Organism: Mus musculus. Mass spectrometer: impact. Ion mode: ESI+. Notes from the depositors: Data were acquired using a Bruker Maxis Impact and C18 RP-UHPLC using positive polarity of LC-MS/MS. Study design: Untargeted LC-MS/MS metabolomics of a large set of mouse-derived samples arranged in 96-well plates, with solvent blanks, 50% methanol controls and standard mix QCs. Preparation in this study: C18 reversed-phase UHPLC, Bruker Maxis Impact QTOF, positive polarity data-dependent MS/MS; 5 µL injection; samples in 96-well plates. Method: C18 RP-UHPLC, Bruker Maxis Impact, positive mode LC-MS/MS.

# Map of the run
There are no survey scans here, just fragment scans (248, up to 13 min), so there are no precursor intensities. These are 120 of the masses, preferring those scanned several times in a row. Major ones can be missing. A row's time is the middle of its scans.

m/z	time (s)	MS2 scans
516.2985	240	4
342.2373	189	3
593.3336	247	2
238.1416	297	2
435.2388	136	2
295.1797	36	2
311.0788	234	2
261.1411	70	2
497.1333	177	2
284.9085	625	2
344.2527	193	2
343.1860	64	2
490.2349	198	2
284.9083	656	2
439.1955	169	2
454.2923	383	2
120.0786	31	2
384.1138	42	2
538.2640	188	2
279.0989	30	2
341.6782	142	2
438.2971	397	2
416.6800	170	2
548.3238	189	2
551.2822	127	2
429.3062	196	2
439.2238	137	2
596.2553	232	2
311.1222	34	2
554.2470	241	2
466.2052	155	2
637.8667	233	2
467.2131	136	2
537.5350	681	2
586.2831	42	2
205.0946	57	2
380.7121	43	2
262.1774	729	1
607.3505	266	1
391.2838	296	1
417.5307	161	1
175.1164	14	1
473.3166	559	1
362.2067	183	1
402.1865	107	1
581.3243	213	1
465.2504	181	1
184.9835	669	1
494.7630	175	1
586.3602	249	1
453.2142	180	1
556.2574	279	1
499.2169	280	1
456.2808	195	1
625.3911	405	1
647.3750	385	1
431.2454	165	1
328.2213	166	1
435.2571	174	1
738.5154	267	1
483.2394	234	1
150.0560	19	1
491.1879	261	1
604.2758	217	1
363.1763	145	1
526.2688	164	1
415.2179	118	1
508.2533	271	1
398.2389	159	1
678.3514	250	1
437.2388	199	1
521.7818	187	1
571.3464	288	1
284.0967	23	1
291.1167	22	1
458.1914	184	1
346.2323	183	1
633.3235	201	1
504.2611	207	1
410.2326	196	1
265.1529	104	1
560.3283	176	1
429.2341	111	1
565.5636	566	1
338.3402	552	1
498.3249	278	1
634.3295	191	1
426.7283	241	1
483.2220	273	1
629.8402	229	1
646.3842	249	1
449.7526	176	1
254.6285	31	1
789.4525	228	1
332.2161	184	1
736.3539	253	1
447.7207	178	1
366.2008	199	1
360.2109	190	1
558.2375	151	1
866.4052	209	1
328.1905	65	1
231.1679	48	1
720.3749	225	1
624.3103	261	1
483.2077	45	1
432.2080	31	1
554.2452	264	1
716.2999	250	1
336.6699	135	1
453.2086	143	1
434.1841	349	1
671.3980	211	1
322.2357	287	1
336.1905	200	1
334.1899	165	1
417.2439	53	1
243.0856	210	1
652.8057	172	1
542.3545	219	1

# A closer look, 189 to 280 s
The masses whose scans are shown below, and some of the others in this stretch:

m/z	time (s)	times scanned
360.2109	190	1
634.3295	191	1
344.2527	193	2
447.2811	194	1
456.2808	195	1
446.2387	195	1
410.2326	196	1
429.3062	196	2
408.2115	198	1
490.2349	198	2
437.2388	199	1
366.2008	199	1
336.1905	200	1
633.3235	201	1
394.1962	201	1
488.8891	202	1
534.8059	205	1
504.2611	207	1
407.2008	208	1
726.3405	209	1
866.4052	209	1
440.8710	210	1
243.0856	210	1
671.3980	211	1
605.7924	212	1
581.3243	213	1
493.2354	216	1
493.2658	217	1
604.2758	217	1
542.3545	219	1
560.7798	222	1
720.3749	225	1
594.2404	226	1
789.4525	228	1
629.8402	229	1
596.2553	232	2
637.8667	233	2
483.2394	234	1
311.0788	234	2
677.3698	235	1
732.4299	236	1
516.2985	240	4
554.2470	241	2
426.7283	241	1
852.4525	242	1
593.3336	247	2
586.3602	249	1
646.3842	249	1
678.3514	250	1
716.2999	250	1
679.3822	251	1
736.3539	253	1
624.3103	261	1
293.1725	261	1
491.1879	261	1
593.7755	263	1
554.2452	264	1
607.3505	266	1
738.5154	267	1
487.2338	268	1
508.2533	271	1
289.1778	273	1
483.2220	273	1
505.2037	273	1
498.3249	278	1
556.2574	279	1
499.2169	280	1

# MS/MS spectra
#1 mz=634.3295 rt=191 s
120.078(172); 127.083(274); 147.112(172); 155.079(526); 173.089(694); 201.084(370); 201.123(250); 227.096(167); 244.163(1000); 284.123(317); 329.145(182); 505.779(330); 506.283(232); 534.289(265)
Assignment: No confident match or formula.

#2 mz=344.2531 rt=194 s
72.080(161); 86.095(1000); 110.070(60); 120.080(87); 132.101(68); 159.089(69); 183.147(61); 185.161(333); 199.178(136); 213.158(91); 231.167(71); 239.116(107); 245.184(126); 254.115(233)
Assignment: Tentatively Val-Leu-Ile, CCC(C)C(NC(=O)C(CC(C)C)NC(=O)C(N)C(C)C)C(=O)O or a related isomer (C17H33N3O4, [M+H]+). Class: Polypeptides.
Peak assignments: 72.080 = C4H10N+; 86.095 = C5H12N+; 110.070 = C5H8N3+; 132.101 = C6H14NO2+; 159.089 = C10H11N2+; 183.147 = C10H19N2O+; 185.161 = C10H21N2O+; 199.178 = C11H23N2O+; 213.158 = C11H21N2O2+; 231.167 = C11H23N2O3+; 245.184 = C12H25N2O3+ (loss of C5H9NO)

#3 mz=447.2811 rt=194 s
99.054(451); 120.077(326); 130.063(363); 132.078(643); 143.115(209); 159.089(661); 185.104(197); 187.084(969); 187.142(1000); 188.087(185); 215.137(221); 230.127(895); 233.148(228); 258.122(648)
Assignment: Ion C20H39N4O7+, likely [M+H]+ of C20H38N4O7; structure open. This scan alone may not settle the call.
Peak assignments: 99.054 = C4H7N2O+; 130.063 = C9H8N+; 132.078 = C9H10N+; 143.115 = C7H15N2O+; 159.089 = C10H11N2+; 185.104 = C12H13N2+; 187.084 = C11H11N2O+; 187.142 = C9H19N2O2+; 215.137 = C10H19N2O3+; 230.127 = C13H16N3O+; 233.148 = C10H21N2O4+

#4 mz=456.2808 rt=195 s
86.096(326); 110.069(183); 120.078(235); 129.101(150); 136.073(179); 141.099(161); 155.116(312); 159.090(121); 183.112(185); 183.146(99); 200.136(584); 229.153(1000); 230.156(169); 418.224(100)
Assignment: Ion C21H38N5O6+, likely [M+H]+ of C21H37N5O6; structure open.
Peak assignments: 86.096 = C5H12N+; 110.069 = C5H8N3+; 129.101 = C6H13N2O+; 155.116 = C8H15N2O+; 159.090 = C10H11N2+; 183.112 = C9H15N2O2+; 200.136 = C9H18N3O2+; 229.153 = C11H21N2O3+

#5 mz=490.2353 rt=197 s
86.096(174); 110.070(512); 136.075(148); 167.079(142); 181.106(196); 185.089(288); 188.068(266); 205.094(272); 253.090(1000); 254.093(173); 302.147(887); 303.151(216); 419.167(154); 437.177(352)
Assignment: Fragments with one fitting formula: 86.096 C5H12N+.

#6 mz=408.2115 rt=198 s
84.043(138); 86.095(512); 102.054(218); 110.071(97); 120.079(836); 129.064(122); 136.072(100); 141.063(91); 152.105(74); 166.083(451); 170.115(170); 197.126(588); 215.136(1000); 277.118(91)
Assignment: Tentatively Glu-Ile-Phe, CCC(C)C(NC(=O)C(N)CCC(=O)O)C(=O)NC(Cc1ccccc1)C(=O)O or a related isomer (C20H29N3O6, [M+H]+).
Peak assignments: 84.043 = C4H6NO+; 86.095 = C5H12N+; 102.054 = C4H8NO2+; 110.071 = C5H8N3+; 129.064 = C5H9N2O2+; 141.063 = C6H9N2O2+; 152.105 = C9H14NO+; 166.083 = C9H12NO2+; 170.115 = C9H16NO2+; 197.126 = C10H17N2O2+; 215.136 = C10H19N2O3+

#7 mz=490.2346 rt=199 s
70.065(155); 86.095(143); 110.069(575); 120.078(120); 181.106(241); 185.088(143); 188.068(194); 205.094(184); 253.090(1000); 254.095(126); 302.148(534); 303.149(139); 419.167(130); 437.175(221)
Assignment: Fragments with one fitting formula: 86.095 C5H12N+, 70.065 C4H8N+.

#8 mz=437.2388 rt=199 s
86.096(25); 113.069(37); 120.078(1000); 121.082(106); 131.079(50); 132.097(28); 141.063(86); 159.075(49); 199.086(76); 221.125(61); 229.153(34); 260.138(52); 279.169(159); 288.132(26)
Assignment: Ion C21H33N4O6+, likely [M+H]+ of C21H32N4O6; structure open.
Peak assignments: 131.079 = C5H11N2O2+; 141.063 = C6H9N2O2+; 159.075 = C6H11N2O3+; 199.086 = C12H11N2O+; 221.125 = C12H17N2O2+; 260.138 = C14H18N3O2+

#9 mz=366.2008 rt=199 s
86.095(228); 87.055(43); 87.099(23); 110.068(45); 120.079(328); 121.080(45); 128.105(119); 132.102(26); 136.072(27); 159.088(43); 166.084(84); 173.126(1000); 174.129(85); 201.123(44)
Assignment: Tentatively Ser-Leu-Phe, CC(C)CC(NC(=O)C(N)CO)C(=O)NC(Cc1ccccc1)C(=O)O or a related isomer (C18H27N3O5, [M+H]+).
Structure candidates for C18H27N3O5 [M+H]+, most likely first: 26% Ser-Leu-Phe, CC(C)CC(NC(=O)C(N)CO)C(=O)NC(Cc1ccccc1)C(=O)O; 7% Ser-Ile-Phe, CCC(C)C(NC(=O)C(N)CO)C(=O)NC(Cc1ccccc1)C(=O)O; 67% something else
Peak assignments: 86.095 = C5H12N+; 87.055 = C3H7N2O+; 128.105 = C7H14NO+; 166.084 = C9H12NO2+; 173.126 = C8H17N2O2+; 201.123 = C9H17N2O3+

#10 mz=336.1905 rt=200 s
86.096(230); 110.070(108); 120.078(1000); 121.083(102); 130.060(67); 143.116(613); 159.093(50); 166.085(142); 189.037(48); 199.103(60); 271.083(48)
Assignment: Tentatively Gly-Leu-Phe, CC(C)CC(NC(=O)CN)C(=O)NC(Cc1ccccc1)C(=O)O or a related isomer (C17H25N3O4, [M+H]+).
Structure candidates for C17H25N3O4 [M+H]+, most likely first: 19% Gly-Leu-Phe, CC(C)CC(NC(=O)CN)C(=O)NC(Cc1ccccc1)C(=O)O; 6% Leu-Gly-Phe, CC(C)CC(N)C(=O)NCC(=O)NC(Cc1ccccc1)C(=O)O; 6% Gly-Ile-Phe, CCC(C)C(NC(=O)CN)C(=O)NC(Cc1ccccc1)C(=O)O; 3% Gly-Phe-Leu, CC(C)CC(NC(=O)C(Cc1ccccc1)NC(=O)CN)C(=O)O; 66% something else
Peak assignments: 86.096 = C5H12N+; 110.070 = C5H8N3+; 130.060 = C4H8N3O2+; 143.116 = C7H15N2O+; 166.085 = C9H12NO2+

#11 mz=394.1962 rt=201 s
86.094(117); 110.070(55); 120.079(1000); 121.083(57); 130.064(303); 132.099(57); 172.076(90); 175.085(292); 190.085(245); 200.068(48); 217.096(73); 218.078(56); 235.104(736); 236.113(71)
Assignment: Ion C19H28N3O6+, likely [M+H]+ of C19H27N3O6; structure open. Class: Polypeptides.
Structure candidates for C19H27N3O6 [M+H]+, most likely first: 8% Asp-Phe-Ile, CCC(C)C(NC(=O)C(Cc1ccccc1)NC(=O)C(N)CC(=O)O)C(=O)O; 6% Asp-Phe-Leu, CC(C)CC(NC(=O)C(Cc1ccccc1)NC(=O)C(N)CC(=O)O)C(=O)O; 86% something else
Peak assignments: 86.094 = C5H12N+; 110.070 = C5H8N3+; 130.064 = C9H8N+; 132.099 = C6H14NO2+; 172.076 = C11H10NO+; 175.085 = C10H11N2O+; 190.085 = C11H12NO2+; 200.068 = C12H10NO2+; 217.096 = C12H13N2O2+; 218.078 = C12H12NO3+; 235.104 = C12H15N2O3+

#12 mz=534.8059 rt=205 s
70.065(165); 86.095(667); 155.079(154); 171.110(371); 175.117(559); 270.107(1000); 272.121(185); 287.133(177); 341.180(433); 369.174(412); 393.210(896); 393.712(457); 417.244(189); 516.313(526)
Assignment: Fragments with one fitting formula: 86.095 C5H12N+, 70.065 C4H8N+.

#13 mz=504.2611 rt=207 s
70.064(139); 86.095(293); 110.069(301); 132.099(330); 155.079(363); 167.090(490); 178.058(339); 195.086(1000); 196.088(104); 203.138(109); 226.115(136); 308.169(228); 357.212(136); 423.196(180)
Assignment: Fragments with one fitting formula: 86.095 C5H12N+, 70.064 C4H8N+.

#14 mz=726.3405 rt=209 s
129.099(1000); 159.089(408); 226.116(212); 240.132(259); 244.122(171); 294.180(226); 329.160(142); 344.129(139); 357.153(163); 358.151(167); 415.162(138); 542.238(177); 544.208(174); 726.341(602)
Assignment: Tentative composition C33H49N7NaO10+. This ion alone may not settle the call.

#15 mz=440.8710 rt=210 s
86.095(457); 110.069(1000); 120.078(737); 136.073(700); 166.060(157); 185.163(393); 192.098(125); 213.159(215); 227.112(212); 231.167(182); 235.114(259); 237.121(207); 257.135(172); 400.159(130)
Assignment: Fragments with one fitting formula: 86.095 C5H12N+.

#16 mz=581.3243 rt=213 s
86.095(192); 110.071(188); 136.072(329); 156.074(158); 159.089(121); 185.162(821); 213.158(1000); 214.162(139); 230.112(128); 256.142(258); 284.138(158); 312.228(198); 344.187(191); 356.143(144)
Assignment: Fragments with one fitting formula: 86.095 C5H12N+.

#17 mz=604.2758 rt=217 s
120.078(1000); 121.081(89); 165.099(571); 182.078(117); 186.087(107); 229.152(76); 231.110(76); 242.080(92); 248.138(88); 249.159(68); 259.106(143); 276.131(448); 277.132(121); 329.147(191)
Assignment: Ion C32H38N5O7+, likely [M+H]+ of C32H37N5O7; structure open. Class: Polypeptides.
Structure candidates for C32H37N5O7 [M+H]+, most likely first: 20% NC(=O)CCC(NC(=O)C(N)Cc1ccccc1)C(=O)NC(Cc1ccc(O)cc1)C(=O)NC(Cc1ccccc1)C(=O)O (in silico); 80% something else
Peak assignments: 165.099 = C9H13N2O+; 182.078 = C9H12NO3+; 229.152 = C11H21N2O3+; 231.110 = C13H15N2O2+; 242.080 = C14H12NO3+; 248.138 = C13H18N3O2+; 276.131 = C14H18N3O3+

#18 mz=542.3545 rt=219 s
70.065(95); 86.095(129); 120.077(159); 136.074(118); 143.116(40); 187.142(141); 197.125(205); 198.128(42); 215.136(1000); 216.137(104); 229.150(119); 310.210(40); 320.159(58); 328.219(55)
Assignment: Ion C26H48N5O7+, likely [M+H]+ of C26H47N5O7; structure open.
Peak assignments: 70.065 = C4H8N+; 86.095 = C5H12N+; 136.074 = C8H10NO+; 143.116 = C7H15N2O+; 187.142 = C9H19N2O2+; 197.125 = C10H17N2O2+; 215.136 = C10H19N2O3+; 216.137 = C14H18NO+; 328.219 = C16H30N3O4+

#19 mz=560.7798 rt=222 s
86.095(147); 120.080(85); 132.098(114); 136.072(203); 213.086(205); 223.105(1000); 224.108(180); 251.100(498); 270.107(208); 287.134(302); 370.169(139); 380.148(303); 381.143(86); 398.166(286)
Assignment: Fragments with one fitting formula: 86.095 C5H12N+.

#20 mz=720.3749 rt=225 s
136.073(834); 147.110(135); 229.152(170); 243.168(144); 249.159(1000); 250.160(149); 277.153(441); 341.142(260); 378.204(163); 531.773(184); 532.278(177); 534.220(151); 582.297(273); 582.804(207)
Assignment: Fragments with one fitting formula: 147.110 C6H15N2O2+.

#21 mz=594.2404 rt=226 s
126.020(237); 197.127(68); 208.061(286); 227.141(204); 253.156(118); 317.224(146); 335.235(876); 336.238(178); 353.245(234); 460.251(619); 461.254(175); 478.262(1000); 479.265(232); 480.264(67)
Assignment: Ion C26H44NO10S2+, likely [M+H]+ of C26H43NO10S2; structure open. Class: Steroids and steroid derivatives.
Structure candidates for C26H43NO10S2 [M+H]+, most likely first: 4% CC(CCC(=O)NCCS(=O)(=O)O)C1CCC2C3C(=O)CC4CC(OS(=O)(=O)O)CCC4(C)C3CC(O)C12C (in silico); 3% CC(CCC(=O)NCCS(=O)(=O)O)C1CCC2C3C(OS(=O)(=O)O)CC4CC(=O)CCC4(C)C3CC(O)C12C (in silico); 3% CC(CCC(=O)NCCS(=O)(=O)O)C1CCC2C3C(O)CC4CC(=O)CCC4(C)C3CC(OS(=O)(=O)O)C12C (in silico); 90% something else
Peak assignments: 126.020 = C2H8NO3S+; 208.061 = C7H14NO4S+; 227.141 = C16H19O+; 253.156 = C18H21O+

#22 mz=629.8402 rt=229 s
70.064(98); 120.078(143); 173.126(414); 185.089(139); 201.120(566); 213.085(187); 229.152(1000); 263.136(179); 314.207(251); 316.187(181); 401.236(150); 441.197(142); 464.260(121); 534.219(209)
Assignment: Fragments with one fitting formula: 70.064 C4H8N+.

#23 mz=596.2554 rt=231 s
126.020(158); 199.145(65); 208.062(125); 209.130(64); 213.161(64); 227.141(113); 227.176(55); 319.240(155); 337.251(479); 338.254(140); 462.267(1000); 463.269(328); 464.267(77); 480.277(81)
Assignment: Tentatively 3-Sulfocholyltaurine, CC(CCC(=O)NCCS(=O)(=O)O)C1CCC2C3C(O)CC4CC(OS(=O)(=O)O)CCC4(C)C3CC(O)C12C or a related isomer (C26H45NO10S2, [M+H]+). Class: Steroids and steroid derivatives.
Structure candidates for C26H45NO10S2 [M+H]+, most likely first: 40% 3-Sulfocholyltaurine, CC(CCC(=O)NCCS(=O)(=O)O)C1CCC2C3C(O)CC4CC(OS(=O)(=O)O)CCC4(C)C3CC(O)C12C; 13% CC(CCC(=O)NCCS(=O)(=O)O)C1CCC2C3C(OS(=O)(=O)O)CC4CC(O)CCC4(C)C3CC(O)C12C; 6% CC(CCC(=O)NCCS(=O)(=O)O)C1CCC2C3C(OS(=O)(=O)O)C(O)C4CC(O)CCC4(C)C3CCC12C; 41% something else
Peak assignments: 126.020 = C2H8NO3S+; 199.145 = C15H19+; 208.062 = C7H14NO4S+; 209.130 = C16H17+; 213.161 = C16H21+; 227.141 = C16H19O+; 227.176 = C17H23+; 464.267 = C22H42NO7S+

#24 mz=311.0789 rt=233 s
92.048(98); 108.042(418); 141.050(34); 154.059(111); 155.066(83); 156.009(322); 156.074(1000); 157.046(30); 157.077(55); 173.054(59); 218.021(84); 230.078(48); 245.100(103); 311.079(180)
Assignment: [M+H]+ of C12H14N4O4S, probably Sulfadimethoxine, COc1cc(NS(=O)(=O)c2ccc(N)cc2)nc(OC)n1.
Structure candidates for C12H14N4O4S [M+H]+, most likely first: 79% Sulfadimethoxine, COc1cc(NS(=O)(=O)c2ccc(N)cc2)nc(OC)n1; 9% sulphamoprine, COc1cc(OC)nc(NS(=O)(=O)c2ccc(N)cc2)n1; 5% Sulfadoxine, COc1ncnc(NS(=O)(=O)c2ccc(N)cc2)c1OC; 7% something else
Peak assignments: 92.048 = C6H6N+ from *c1ccc(N)cc1; 108.042 = C6H6NO+; 154.059 = C6H8N3O2+ from *Nc1cc(OC)nc(OC)n1; 156.009 = C6H6NO2S+ from *S(=O)(=O)c1ccc(N)cc1; 156.074 = C6H10N3O2+ from *Nc1cc(OC)nc(OC)n1; 173.054 = C6H9N2O4+; 218.021 = C6H8N3O4S+ from *S(=O)(=O)Nc1cc(OC)nc(OC)n1; 245.100 = C12H13N4O2+ (loss of H2O2S); 311.079 = C12H15N4O4S+ (precursor)

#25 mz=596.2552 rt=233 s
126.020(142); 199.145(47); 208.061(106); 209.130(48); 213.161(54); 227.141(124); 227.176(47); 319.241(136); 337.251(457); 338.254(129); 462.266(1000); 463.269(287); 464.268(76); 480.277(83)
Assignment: Tentatively 3-Sulfocholyltaurine, CC(CCC(=O)NCCS(=O)(=O)O)C1CCC2C3C(O)CC4CC(OS(=O)(=O)O)CCC4(C)C3CC(O)C12C or a related isomer (C26H45NO10S2, [M+H]+). Class: Steroids and steroid derivatives.
Structure candidates for C26H45NO10S2 [M+H]+, most likely first: 40% 3-Sulfocholyltaurine, CC(CCC(=O)NCCS(=O)(=O)O)C1CCC2C3C(O)CC4CC(OS(=O)(=O)O)CCC4(C)C3CC(O)C12C; 13% CC(CCC(=O)NCCS(=O)(=O)O)C1CCC2C3C(OS(=O)(=O)O)CC4CC(O)CCC4(C)C3CC(O)C12C; 6% CC(CCC(=O)NCCS(=O)(=O)O)C1CCC2C3C(OS(=O)(=O)O)C(O)C4CC(O)CCC4(C)C3CCC12C; 41% something else
Peak assignments: 126.020 = C2H8NO3S+; 199.145 = C15H19+; 208.061 = C7H14NO4S+; 209.130 = C16H17+; 213.161 = C16H21+; 227.141 = C16H19O+; 227.176 = C17H23+

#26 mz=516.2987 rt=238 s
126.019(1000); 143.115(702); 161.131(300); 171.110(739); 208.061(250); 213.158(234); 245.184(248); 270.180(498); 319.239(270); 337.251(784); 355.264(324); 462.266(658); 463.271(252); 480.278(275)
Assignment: [M+H]+ of C26H45NO7S; probably taurohyocholic acid, CC(CCC(=O)NCCS(=O)(=O)O)C1CCC2C3C(O)C(O)C4CC(O)CCC4(C)C3CCC12C or a near isomer. Class: Steroids and steroid derivatives.
Structure candidates for C26H45NO7S [M+H]+, most likely first: 16% taurohyocholic acid, CC(CCC(=O)NCCS(=O)(=O)O)C1CCC2C3C(O)C(O)C4CC(O)CCC4(C)C3CCC12C; 5% CC(CCC(=O)NCCS(=O)(=O)O)C1CCC2C3(O)CCC4CC(O)CCC4(C)C3CC(O)C12C; 79% something else
Peak assignments: 126.019 = C2H8NO3S+; 161.131 = C12H17+; 208.061 = C7H14NO4S+; 355.264 = C21H39O2S+; 462.266 = C26H40NO4S+ (loss of 3 H2O)

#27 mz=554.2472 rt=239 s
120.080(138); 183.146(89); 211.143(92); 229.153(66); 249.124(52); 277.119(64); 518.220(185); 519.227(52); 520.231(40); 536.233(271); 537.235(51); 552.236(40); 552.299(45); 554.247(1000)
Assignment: Mass differences fit H2O to 536.233, 2 H2O to 518.220. Candidate ion formulas, none certain: C33H36N3O3S+ 0.15.

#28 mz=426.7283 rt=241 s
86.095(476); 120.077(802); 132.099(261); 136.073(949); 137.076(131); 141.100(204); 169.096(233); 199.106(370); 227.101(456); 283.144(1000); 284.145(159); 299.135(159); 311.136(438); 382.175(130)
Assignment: Fragments with one fitting formula: 86.095 C5H12N+.

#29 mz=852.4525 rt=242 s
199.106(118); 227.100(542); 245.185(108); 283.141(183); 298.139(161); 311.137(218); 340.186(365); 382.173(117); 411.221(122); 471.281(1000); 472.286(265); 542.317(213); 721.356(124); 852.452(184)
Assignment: Tentative composition C43H62N7O11+.
Peak assignments: 199.106 = C9H15N2O3+; 283.141 = C17H19N2O2+

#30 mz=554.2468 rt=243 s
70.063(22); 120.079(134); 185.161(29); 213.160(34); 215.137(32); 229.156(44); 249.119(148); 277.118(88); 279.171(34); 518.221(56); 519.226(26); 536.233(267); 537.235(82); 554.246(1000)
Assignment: Ion C28H31F3N7O2+; neutral C28H30F3N7O2, RDBE 16; structure open.
Peak assignments: 70.063 = C4H8N+; 215.137 = C8H16FN6+; 518.221 = C28H27F3N7+ (loss of 2 H2O); 536.233 = C28H29F3N7O+ (loss of H2O); 554.246 = C28H31F3N7O2+ (precursor)

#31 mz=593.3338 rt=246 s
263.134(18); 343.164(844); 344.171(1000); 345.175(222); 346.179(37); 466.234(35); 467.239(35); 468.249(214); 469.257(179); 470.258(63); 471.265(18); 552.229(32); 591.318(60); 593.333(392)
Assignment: Ion C33H45N4O6+, likely [M+H]+ of C33H44N4O6; structure open. Class: Tetrapyrroles and derivatives.
Structure candidates for C33H44N4O6 [M+H]+, most likely first: 12% CCC1=C(C)C(=O)NC1CC1=NC(=Cc2[nH]c(CC3NC(=O)C(CC)C3C)c(C)c2CCC(=O)O)C(CCC(=O)O)=C1C (in silico); 4% CCC=C(C)C(Cc1[nH]c(C=C2N=C(CC3NC(=O)C(C)=C3CC)C(C)=C2CCC(=O)O)c(CCC(=O)O)c1C)NC=O; 84% something else
Peak assignments: 344.171 = C22H22N3O+; 593.333 = C33H45N4O6+ (precursor)

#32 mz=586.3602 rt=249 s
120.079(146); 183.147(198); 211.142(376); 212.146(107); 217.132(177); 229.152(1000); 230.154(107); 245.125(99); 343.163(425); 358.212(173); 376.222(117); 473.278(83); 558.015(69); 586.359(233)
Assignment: Ion C31H48N5O6+, likely [M+H]+ of C31H47N5O6; structure open. Class: Polypeptides.
Peak assignments: 183.147 = C10H19N2O+; 211.142 = C11H19N2O2+; 217.132 = C13H17N2O+; 229.152 = C11H21N2O3+; 245.125 = C14H17N2O2+; 343.163 = C19H23N2O4+; 358.212 = C20H28N3O3+; 473.278 = C30H37N2O3+; 586.359 = C31H48N5O6+ (precursor)

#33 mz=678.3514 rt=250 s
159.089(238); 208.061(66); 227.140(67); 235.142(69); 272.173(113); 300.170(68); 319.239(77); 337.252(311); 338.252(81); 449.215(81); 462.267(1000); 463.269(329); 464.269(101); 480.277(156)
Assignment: Tentatively CC(CCC(=O)NCCS(=O)(=O)O)C1CCC2C3C(O)CC4CC(OC5OC(CO)C(O)C(O)C5O)CCC4(C)C3CC(O)C12C or a related isomer (C32H55NO12S, [M+H]+).
Structure candidates for C32H55NO12S [M+H]+, most likely first: 18% CC(CCC(=O)NCCS(=O)(=O)O)C1CCC2C3C(O)CC4CC(OC5OC(CO)C(O)C(O)C5O)CCC4(C)C3CC(O)C12C; 82% something else
Peak assignments: 208.061 = C7H14NO4S+; 227.140 = C16H19O+; 300.170 = C22H22N+; 338.252 = C16H36NO6+; 449.215 = C21H37O8S+; 462.267 = C22H40NO9+

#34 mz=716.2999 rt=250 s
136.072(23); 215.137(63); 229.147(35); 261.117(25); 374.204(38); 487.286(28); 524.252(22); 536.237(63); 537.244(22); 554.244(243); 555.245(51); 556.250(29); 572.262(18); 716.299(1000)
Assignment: Mass differences fit C6H10O5 to 554.244, C6H12O6 to 536.237.

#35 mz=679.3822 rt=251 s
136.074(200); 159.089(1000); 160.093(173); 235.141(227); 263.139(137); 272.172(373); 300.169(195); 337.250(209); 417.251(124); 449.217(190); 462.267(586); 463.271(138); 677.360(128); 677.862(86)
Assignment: Ion C36H51N6O7+, likely [M+H]+ of C36H50N6O7; structure open.
Structure candidates for C36H50N6O7 [M+H]+, most likely first: 6% CC(C)CC(NC(=O)C(Cc1c[nH]c2ccccc12)NC(=O)C(NC(=O)C(N)Cc1ccc(O)cc1)C(C)C)C(=O)NC(C(=O)O)C(C)C (in silico); 4% CCC(C)C(NC(=O)C(Cc1c[nH]c2ccccc12)NC(=O)C(NC(=O)C(N)Cc1ccc(O)cc1)C(C)C)C(=O)NC(C(=O)O)C(C)C (in silico); 90% something else
Peak assignments: 136.074 = C8H10NO+; 159.089 = C10H11N2+; 235.141 = C13H19N2O2+; 272.172 = C16H22N3O+; 449.217 = C25H29N4O4+

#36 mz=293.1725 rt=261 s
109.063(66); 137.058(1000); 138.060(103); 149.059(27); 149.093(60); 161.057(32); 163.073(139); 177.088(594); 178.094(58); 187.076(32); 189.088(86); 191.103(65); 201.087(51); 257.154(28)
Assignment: Ion C17H25O4+, likely [M+H]+ of C17H24O4; structure open.
Structure candidates for C17H24O4 [M+H]+, most likely first: 12% Cc1cc(O)cc2c1OC(C)(CCCC(C)C(=O)O)CC2; 7% Cc1cc(O)cc2c1OC(C)(CCC=C(CO)CO)CC2; 81% something else
Peak assignments: 109.063 = C7H9O+; 137.058 = C8H9O2+; 149.093 = C10H13O+; 163.073 = C10H11O2+; 177.088 = C11H13O2+; 189.088 = C12H13O2+; 191.103 = C12H15O2+

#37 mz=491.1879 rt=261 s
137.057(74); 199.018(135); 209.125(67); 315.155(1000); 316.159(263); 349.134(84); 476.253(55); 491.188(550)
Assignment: Tentative composition C23H32NaO10+.

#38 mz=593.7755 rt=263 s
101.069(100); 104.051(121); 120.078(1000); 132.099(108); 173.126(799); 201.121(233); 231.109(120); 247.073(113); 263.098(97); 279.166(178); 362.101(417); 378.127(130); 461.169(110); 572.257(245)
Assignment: Fragments with one fitting formula: 101.069 C4H9N2O+.

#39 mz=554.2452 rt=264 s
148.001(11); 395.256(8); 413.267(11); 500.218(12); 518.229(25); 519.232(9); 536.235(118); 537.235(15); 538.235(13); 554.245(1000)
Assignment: Mass differences fit H2O to 536.235. Candidate ion formulas, none certain: C34H37NO4P+ 0.78; C34H36NO6+ 0.10. If right, neutral C34H36NO4P, [M+H]+.

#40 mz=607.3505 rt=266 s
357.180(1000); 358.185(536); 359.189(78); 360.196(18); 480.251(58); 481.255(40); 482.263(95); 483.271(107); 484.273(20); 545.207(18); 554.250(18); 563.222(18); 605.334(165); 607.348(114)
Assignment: Tentative composition C34H47N4O6+.
Structure candidates for C34H46N4O6 [M+H]+, most likely first: 14% CCC1=C(C)C(Cc2[nH]c(C=C3N=C(CC4NC(=O)C(C)C4CC)C(C)=C3CCC(=O)O)c(CCC(=O)OC)c2C)NC1=O (in silico); 3% CCC1=C(C)C(Cc2[nH]c(C=C3N=C(CC4NC(=O)C(C)C4CC)C(C)=C3CCC(=O)OC)c(CCC(=O)O)c2C)NC1=O (in silico); 83% something else
Peak assignments: 480.251 = C32H34NO3+; 481.255 = C29H37O6+; 483.271 = C29H39O6+; 607.348 = C34H47N4O6+ (precursor)

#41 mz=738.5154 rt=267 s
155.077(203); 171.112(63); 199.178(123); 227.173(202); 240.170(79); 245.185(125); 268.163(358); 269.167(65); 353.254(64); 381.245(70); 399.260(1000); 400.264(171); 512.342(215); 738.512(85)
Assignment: Ion C37H68N7O8+, likely [M+H]+ of C37H67N7O8; structure open. Class: Carboxylic acids and derivatives.
Peak assignments: 171.112 = C8H15N2O2+; 199.178 = C11H23N2O+; 227.173 = C12H23N2O2+; 268.163 = C13H22N3O3+; 512.342 = C25H46N5O6+; 738.512 = C37H68N7O8+ (precursor)

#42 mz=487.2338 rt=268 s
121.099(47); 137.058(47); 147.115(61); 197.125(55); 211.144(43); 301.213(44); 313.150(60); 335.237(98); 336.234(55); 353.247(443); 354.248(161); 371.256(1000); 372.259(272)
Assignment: Ion C24H39O8S+, likely [M+H]+ of C24H38O8S; structure open. Class: Steroids and steroid derivatives.
Structure candidates for C24H38O8S [M+H]+, most likely first: 32% CC(CCC(=O)O)C1CCC2C3C(OS(=O)(=O)O)CC4CC(=O)CCC4(C)C3CC(O)C12C; 4% CC(CCC(=O)O)C1CCC2C3C(O)CC4CC(=O)CCC4(C)C3CC(OS(=O)(=O)O)C12C (in silico); 3% CC(CCC(=O)O)C1CCC2C3C(O)C=C4CC(OS(=O)(=O)O)CCC4(C)C3CC(O)C12C (in silico); 61% something else
Peak assignments: 121.099 = C9H13+; 137.058 = C8H9O2+; 147.115 = C11H15+; 211.144 = C16H19+; 371.256 = C21H39O3S+

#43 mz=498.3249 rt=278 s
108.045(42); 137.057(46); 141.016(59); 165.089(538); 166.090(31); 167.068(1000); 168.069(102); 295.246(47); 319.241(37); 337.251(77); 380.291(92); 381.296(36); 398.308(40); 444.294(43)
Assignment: Tentative composition C27H48NO5S+.
Peak assignments: 108.045 = C6H6NO+; 137.057 = C8H9O2+; 141.016 = C6H5O4+; 165.089 = C10H13O2+; 167.068 = C9H11O3+

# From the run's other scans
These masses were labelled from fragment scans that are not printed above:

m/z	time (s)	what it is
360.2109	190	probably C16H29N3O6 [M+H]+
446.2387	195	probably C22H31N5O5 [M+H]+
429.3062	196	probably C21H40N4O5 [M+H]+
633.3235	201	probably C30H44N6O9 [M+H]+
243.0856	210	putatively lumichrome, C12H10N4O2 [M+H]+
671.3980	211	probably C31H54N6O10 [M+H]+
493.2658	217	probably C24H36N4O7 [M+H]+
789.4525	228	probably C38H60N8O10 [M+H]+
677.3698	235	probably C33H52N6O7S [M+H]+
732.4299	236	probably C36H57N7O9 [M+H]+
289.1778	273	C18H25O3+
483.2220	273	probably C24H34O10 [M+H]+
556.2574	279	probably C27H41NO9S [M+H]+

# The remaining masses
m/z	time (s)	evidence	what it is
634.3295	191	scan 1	unlabelled
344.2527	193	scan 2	tentatively Val-Leu-Ile or an isomer, C17H33N3O4 [M+H]+
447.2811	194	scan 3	probably C20H38N4O7 [M+H]+
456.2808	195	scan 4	probably C21H37N5O6 [M+H]+
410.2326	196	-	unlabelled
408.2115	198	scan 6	tentatively Glu-Ile-Phe or an isomer, C20H29N3O6 [M+H]+
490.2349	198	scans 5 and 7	unlabelled
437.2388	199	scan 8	probably C21H32N4O6 [M+H]+
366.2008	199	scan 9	tentatively Ser-Leu-Phe or an isomer, C18H27N3O5 [M+H]+
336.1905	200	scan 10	tentatively Gly-Leu-Phe or an isomer, C17H25N3O4 [M+H]+
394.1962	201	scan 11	probably C19H27N3O6 [M+H]+
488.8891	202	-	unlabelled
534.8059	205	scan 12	unlabelled
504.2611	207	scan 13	unlabelled
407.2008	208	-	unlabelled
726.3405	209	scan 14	tentatively C33H49N7NaO10+
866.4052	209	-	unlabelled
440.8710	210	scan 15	unlabelled
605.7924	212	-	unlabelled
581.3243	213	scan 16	unlabelled
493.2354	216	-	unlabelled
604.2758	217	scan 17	probably C32H37N5O7 [M+H]+
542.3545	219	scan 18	probably C26H47N5O7 [M+H]+
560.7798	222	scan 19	unlabelled
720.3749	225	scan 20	unlabelled
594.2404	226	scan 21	probably C26H43NO10S2 [M+H]+
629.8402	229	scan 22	unlabelled
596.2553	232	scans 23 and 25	tentatively 3-Sulfocholyltaurine or an isomer, C26H45NO10S2 [M+H]+
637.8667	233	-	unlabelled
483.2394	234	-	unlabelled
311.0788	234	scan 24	likely Sulfadimethoxine, C12H14N4O4S [M+H]+, often an added standard
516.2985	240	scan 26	likely taurohyocholic acid or an isomer, C26H45NO7S [M+H]+
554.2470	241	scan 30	C28H31F3N7O2+
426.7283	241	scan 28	unlabelled
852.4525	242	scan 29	tentatively C43H62N7O11+
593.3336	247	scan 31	probably C33H44N4O6 [M+H]+
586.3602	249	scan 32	probably C31H47N5O6 [M+H]+
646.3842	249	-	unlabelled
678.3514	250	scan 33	tentatively CC(CCC(=O)NCCS(=O)(=O)O)C1CCC2C3C(O)CC4CC(OC5OC(CO)C(O)C(O)C5O)CCC4(C)C3CC(O)C12C or an isomer, C32H55NO12S [M+H]+
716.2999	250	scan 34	unlabelled
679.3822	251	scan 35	probably C36H50N6O7 [M+H]+
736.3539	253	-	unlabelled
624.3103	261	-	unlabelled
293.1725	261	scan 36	probably C17H24O4 [M+H]+
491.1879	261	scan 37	tentatively C23H32NaO10+
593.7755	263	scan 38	unlabelled
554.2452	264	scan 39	unlabelled
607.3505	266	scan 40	tentatively C34H47N4O6+
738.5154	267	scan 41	probably C37H67N7O8 [M+H]+
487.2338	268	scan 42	probably C24H38O8S [M+H]+
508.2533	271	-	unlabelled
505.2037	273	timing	probably [M+Na]+ of the molecule that gives 483.2220 (C24H34O10)
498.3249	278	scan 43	tentatively C27H48NO5S+
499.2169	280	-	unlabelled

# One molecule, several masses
- At 273 s, 2 masses probably come from one molecule, C24H34O10: 483.2220 [M+H]+ and 505.2037 [M+Na]+.